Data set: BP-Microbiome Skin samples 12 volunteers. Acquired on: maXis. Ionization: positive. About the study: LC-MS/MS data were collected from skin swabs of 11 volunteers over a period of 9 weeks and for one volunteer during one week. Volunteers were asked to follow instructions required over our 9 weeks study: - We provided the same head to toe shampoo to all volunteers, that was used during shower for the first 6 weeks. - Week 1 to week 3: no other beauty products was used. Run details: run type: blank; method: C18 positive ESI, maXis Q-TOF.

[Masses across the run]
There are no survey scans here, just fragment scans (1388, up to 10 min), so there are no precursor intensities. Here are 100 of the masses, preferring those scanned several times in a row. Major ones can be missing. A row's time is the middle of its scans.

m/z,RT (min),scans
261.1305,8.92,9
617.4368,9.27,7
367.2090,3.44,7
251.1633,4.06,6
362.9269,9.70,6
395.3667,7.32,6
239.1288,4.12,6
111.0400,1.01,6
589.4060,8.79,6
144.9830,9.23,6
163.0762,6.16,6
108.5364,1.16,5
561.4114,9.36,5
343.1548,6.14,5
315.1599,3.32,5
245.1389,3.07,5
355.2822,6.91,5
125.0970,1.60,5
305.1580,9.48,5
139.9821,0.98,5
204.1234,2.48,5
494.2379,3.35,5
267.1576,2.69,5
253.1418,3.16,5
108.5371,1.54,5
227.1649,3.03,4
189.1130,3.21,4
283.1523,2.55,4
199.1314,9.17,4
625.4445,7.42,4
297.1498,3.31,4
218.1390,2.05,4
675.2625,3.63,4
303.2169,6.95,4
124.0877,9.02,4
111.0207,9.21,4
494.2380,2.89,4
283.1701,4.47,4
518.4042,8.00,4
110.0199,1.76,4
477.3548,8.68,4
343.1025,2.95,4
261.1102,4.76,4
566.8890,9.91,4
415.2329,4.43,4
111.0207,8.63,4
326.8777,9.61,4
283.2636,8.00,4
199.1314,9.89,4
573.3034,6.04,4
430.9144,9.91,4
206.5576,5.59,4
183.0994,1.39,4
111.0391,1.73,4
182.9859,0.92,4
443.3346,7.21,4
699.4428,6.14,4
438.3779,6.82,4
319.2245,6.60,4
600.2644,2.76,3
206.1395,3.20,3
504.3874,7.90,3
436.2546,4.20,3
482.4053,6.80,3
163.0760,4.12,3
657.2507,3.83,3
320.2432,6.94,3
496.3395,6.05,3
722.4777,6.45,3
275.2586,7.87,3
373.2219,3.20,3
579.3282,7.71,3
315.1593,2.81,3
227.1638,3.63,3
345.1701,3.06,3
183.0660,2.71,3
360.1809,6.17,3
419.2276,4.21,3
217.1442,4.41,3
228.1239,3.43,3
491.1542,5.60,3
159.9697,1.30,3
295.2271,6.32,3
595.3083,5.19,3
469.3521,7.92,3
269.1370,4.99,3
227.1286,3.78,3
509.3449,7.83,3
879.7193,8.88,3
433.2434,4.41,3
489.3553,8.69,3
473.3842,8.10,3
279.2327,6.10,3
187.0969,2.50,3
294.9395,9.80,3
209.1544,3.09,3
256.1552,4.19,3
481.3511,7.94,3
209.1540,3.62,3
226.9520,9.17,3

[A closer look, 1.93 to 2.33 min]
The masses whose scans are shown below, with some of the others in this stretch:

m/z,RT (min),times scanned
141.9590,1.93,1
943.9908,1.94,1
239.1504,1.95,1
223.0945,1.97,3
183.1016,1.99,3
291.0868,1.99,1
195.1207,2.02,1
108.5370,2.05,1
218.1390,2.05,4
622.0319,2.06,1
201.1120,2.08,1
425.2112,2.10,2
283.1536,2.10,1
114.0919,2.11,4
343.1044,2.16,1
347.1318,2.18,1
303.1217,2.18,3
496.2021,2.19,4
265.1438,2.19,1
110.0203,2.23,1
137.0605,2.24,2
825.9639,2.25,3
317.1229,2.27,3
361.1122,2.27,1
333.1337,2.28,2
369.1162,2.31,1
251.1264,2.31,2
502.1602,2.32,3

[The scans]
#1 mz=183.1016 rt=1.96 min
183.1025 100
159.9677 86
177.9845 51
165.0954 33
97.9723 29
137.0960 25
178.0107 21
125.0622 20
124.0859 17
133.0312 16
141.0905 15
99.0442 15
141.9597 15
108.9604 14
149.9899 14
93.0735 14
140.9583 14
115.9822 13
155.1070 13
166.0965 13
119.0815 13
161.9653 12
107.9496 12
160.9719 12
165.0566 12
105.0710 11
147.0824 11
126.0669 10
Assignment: Neutral losses: CO to 155.1070, C2H2O to 141.0905, CH2O2 to 137.0960. Assigned ions: 155.1070 C9H15O2+, 141.0905 C8H13O2+, 137.0960 C9H13O+, 99.0442 C5H7O2+. Best ion formula, uncertain: C10H15O3+. Some main peaks are unassigned, so the spectrum may be mixed.

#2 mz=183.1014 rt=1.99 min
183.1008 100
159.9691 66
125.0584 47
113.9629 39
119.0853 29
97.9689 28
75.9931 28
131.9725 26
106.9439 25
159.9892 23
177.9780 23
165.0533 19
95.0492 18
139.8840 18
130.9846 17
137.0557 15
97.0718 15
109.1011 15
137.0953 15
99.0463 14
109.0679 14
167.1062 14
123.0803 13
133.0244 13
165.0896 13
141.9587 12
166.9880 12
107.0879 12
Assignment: Neutral losses: CH2O2 to 137.0953, C2H4O2 to 123.0803, CH2O2 + H2O to 119.0853, C2H2O3 to 109.1011. Fragment formulas: 125.0584 C7H9O2+, 119.0853 C9H11+. Best ion formula, uncertain: C10H15O3+. Some main peaks are unassigned, so the spectrum may be mixed.

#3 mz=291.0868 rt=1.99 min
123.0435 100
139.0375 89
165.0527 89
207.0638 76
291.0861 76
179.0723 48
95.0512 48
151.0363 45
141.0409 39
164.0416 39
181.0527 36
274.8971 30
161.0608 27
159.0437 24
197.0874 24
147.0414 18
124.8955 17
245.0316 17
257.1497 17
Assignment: Neutral losses: C5H8O4 to 159.0437. Ion formula C15H15O6+; adduct and structure open. This scan alone may not settle the call. Some main peaks are unassigned, so the spectrum may be mixed.

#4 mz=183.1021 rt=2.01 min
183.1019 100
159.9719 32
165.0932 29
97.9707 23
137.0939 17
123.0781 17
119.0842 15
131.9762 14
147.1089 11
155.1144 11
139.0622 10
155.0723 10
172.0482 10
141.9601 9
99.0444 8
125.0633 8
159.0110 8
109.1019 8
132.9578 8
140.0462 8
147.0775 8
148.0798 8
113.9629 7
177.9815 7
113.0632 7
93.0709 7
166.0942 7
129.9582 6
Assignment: Neutral losses: C2H2O3 to 109.1019. Fragment formulas: 119.0842 C9H11+, 99.0444 C5H7O2+. Best ion formula, uncertain: C10H15O3+.

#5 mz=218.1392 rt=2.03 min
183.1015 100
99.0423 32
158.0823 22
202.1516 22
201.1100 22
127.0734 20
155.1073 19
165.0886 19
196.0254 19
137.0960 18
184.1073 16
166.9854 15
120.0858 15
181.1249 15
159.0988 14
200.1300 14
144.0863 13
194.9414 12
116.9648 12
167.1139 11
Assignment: Neutral losses: H2O + NH3 to 183.1015. Peaks explained: 183.1015 C10H15O3+, 158.0823 C7H12NO3+. Ion formula C10H20NO4+; adduct and structure open.

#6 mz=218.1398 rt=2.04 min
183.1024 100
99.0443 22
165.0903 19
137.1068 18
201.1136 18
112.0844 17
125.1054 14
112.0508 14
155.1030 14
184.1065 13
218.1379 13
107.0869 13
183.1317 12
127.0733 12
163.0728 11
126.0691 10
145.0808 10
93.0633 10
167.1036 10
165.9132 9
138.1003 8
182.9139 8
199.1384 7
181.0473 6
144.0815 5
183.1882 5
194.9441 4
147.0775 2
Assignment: Neutral losses: NH3 to 201.1136, H2O + NH3 to 183.1024. Assigned ions: 201.1136 C10H17O4+, 183.1024 C10H15O3+, 165.0903 C10H13O2+, 99.0443 C5H7O2+. Best ion formula, uncertain: C10H20NO4+. (p = 0.81)

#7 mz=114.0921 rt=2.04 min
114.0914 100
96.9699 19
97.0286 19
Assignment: Ion formula C6H12NO+; adduct and structure open. This scan alone may not settle the call.

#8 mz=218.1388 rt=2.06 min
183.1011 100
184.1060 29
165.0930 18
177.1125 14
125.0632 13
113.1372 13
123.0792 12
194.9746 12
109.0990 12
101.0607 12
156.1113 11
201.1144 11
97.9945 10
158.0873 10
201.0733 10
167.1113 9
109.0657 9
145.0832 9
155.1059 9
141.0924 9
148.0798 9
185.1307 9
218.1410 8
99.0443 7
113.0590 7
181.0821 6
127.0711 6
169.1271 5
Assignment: Neutral losses: H2O + NH3 to 183.1011. C10H20NO4+; most likely C10H16O4 as [M+NH4]+. No structure assigned. This scan alone may not settle the call. (p = 0.92).
Structure candidates for C10H16O4 [M+NH4]+, most likely first:
- 6,9-dioxo-decanoic acid, CC(=O)CCC(=O)CCCCC(=O)O (0.06)
- 2-[1-(carboxymethyl)cyclohexyl]acetic acid, O=C(O)CC1(CC(=O)O)CCCCC1 (0.04)
- CC12CCC3(C)C(C)(OOC3(C)O1)O2 (0.03)
- other (0.87)

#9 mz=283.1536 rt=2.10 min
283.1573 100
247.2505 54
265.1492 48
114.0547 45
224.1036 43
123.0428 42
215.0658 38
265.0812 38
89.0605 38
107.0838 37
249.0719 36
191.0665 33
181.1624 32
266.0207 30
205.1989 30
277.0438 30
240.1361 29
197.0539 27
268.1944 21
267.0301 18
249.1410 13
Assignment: Fragments with one fitting formula: 89.0605 C4H9O2+. Often a marker: 89.0605 (polyethylene glycol unit); isomers are possible. No confident formula. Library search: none.

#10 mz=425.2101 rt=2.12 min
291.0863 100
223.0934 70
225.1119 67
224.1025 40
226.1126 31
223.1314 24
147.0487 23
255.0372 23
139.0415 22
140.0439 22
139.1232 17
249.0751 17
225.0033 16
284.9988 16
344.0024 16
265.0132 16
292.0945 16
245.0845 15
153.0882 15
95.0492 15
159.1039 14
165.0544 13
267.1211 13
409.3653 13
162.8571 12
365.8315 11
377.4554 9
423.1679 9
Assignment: Fragments with one fitting formula: 140.0439 C5H6N3O2+, 139.1232 C8H15N2+. No confident formula. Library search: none.

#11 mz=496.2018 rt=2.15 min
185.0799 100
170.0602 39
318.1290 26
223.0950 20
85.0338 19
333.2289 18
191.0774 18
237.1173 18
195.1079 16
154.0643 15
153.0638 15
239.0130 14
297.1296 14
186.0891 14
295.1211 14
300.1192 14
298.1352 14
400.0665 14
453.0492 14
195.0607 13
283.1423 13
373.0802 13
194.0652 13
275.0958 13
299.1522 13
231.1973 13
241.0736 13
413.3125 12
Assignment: Ion formula C20H34NO13+; adduct and structure open. This scan alone may not settle the call. (p = 0.96)

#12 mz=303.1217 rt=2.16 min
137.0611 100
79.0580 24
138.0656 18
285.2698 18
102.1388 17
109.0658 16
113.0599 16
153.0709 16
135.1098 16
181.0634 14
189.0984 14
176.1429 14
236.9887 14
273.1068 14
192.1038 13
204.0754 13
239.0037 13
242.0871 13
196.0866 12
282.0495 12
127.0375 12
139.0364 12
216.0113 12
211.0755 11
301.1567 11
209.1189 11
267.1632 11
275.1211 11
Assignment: Assigned product ions: 153.0709 C12H9+, 113.0599 C6H9O2+, 109.0658 C7H9O+. Best ion formula, uncertain: C17H19O5+. Some main peaks are unassigned, so the spectrum may be mixed.

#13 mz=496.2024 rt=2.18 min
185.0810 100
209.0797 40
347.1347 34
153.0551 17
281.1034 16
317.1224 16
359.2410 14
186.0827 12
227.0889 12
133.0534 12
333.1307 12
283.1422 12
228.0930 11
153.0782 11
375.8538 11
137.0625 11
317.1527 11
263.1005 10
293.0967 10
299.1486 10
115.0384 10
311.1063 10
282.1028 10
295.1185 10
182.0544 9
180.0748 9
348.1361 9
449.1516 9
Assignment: Peaks explained: 347.1347 C15H23O9+, 333.1307 C18H21O6+, 317.1224 C14H21O8+, 209.0797 C11H13O4+, 185.0810 C9H13O4+, 153.0551 C8H9O3+. [M+NH4]+ of C20H30O13; probably Kelampayoside A, COc1cc(OC2OC(COC3OCC(O)(CO)C3O)C(O)C(O)C2O)cc(OC)c1OC or a near isomer. (p = 0.81).
Structure candidates for C20H30O13 [M+NH4]+, most likely first:
- Kelampayoside A, COc1cc(OC2OC(COC3OCC(O)(CO)C3O)C(O)C(O)C2O)cc(OC)c1OC (0.15)
- COc1cc(OC2OC(COC3OCC(O)C(O)C3O)C(O)C(O)C2O)cc(OC)c1OC (0.12)
- other (0.73)

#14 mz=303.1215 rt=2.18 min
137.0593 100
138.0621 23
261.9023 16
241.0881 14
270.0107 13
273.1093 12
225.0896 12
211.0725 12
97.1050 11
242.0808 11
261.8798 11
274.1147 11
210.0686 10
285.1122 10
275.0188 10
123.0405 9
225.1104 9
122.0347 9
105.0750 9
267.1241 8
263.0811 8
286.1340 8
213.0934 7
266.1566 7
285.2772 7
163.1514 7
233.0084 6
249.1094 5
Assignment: Neutral losses: H2O to 285.1122, CH2O to 273.1093. Best ion formula, uncertain: C17H19O5+. This scan alone may not settle the call.

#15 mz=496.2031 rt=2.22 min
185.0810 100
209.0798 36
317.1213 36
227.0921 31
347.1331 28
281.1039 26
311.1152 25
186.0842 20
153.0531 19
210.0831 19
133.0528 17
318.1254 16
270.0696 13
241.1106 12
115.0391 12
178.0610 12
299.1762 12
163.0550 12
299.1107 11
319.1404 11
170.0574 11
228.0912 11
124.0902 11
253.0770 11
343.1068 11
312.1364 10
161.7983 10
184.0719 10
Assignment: Assigned product ions: 209.0798 C11H13O4+, 185.0810 C9H13O4+. [M+NH4]+ of C20H30O13; probably Kelampayoside A, COc1cc(OC2OC(COC3OCC(O)(CO)C3O)C(O)C(O)C2O)cc(OC)c1OC or a near isomer. (p = 0.81).
Structure candidates for C20H30O13 [M+NH4]+, most likely first:
- Kelampayoside A, COc1cc(OC2OC(COC3OCC(O)(CO)C3O)C(O)C(O)C2O)cc(OC)c1OC (0.27)
- COc1cc(OC2OC(COC3OCC(O)C(O)C3O)C(O)C(O)C2O)cc(OC)c1OC (0.07)
- other (0.66)

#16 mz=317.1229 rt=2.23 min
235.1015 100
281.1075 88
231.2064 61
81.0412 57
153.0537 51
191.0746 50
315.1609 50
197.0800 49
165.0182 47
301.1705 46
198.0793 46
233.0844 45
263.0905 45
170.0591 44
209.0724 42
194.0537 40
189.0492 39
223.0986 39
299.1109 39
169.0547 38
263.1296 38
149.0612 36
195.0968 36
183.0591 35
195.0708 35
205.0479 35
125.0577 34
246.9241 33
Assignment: Neutral losses: H2O to 299.1109, 3 H2O to 263.0905. Best ion formula, uncertain: C14H21O8+. This scan alone may not settle the call. Some main peaks are unassigned, so the spectrum may be mixed.

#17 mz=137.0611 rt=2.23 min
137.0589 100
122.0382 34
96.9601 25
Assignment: Best ion formula, uncertain: C8H9O2+. This scan alone may not settle the call.

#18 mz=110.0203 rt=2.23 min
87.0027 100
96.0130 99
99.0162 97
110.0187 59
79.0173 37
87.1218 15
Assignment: Reads as inorganic or metal-containing ion. This scan alone may not settle the call. (p = 0.78)

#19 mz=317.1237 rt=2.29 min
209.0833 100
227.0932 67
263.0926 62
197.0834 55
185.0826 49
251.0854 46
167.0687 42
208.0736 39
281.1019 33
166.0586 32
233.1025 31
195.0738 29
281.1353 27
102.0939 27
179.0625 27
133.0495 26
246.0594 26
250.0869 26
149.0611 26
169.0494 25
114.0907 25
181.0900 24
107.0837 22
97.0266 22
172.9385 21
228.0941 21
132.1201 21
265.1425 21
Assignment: Neutral losses: 2 H2O to 281.1019, 3 H2O to 263.0926, C5H8O4 to 185.0826. Fragments: 263.0926 C14H15O5+, 227.0932 C11H15O5+. Best ion formula, uncertain: C14H21O8+. Some main peaks are unassigned, so the spectrum may be mixed.

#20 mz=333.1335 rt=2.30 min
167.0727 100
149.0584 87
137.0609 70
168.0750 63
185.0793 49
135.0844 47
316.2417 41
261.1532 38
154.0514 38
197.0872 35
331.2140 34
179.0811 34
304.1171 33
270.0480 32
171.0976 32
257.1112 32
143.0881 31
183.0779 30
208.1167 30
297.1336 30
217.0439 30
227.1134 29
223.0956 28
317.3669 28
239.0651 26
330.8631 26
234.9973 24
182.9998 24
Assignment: Best ion formula, uncertain: C18H21O6+. This scan alone may not settle the call. Some main peaks are unassigned, so the spectrum may be mixed.

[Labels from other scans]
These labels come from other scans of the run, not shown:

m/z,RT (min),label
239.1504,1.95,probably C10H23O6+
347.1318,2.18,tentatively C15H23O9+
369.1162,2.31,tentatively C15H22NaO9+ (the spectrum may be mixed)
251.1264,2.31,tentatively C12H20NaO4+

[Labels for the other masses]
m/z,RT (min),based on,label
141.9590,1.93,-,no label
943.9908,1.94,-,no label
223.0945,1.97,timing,probably [M+Na]+ of the molecule that gives 218.1390 (C10H16O4)
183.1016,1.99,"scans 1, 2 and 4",tentatively C10H15O3+ (the spectrum may be mixed)
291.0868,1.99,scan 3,probably C15H15O6+ (the spectrum may be mixed)
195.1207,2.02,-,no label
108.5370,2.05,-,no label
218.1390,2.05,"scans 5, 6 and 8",probably C10H16O4 [M+NH4]+
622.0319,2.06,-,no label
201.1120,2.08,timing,probably [M+H]+ of the molecule that gives 218.1390 (C10H16O4)
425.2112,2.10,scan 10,no label
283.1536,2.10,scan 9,no label
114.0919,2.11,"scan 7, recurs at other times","probably C6H12NO+ (perhaps background, or a peak's tail)"
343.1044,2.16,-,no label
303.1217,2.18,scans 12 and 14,tentatively C17H19O5+ (the spectrum may be mixed)
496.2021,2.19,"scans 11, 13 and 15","likely Kelampayoside A or an isomer, C20H30O13 [M+NH4]+"
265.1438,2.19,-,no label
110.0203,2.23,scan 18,probably an inorganic or metal-containing ion
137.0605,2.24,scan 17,tentatively C8H9O2+
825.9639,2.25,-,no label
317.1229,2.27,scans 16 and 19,tentatively C14H21O8+ (the spectrum may be mixed)
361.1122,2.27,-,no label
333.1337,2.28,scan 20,tentatively C18H21O6+ (the spectrum may be mixed)
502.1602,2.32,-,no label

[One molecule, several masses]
- At 2.05 min, 3 masses probably come from one molecule, C10H16O4: 218.1390 [M+NH4]+, 201.1120 [M+H]+ and 223.0945 [M+Na]+.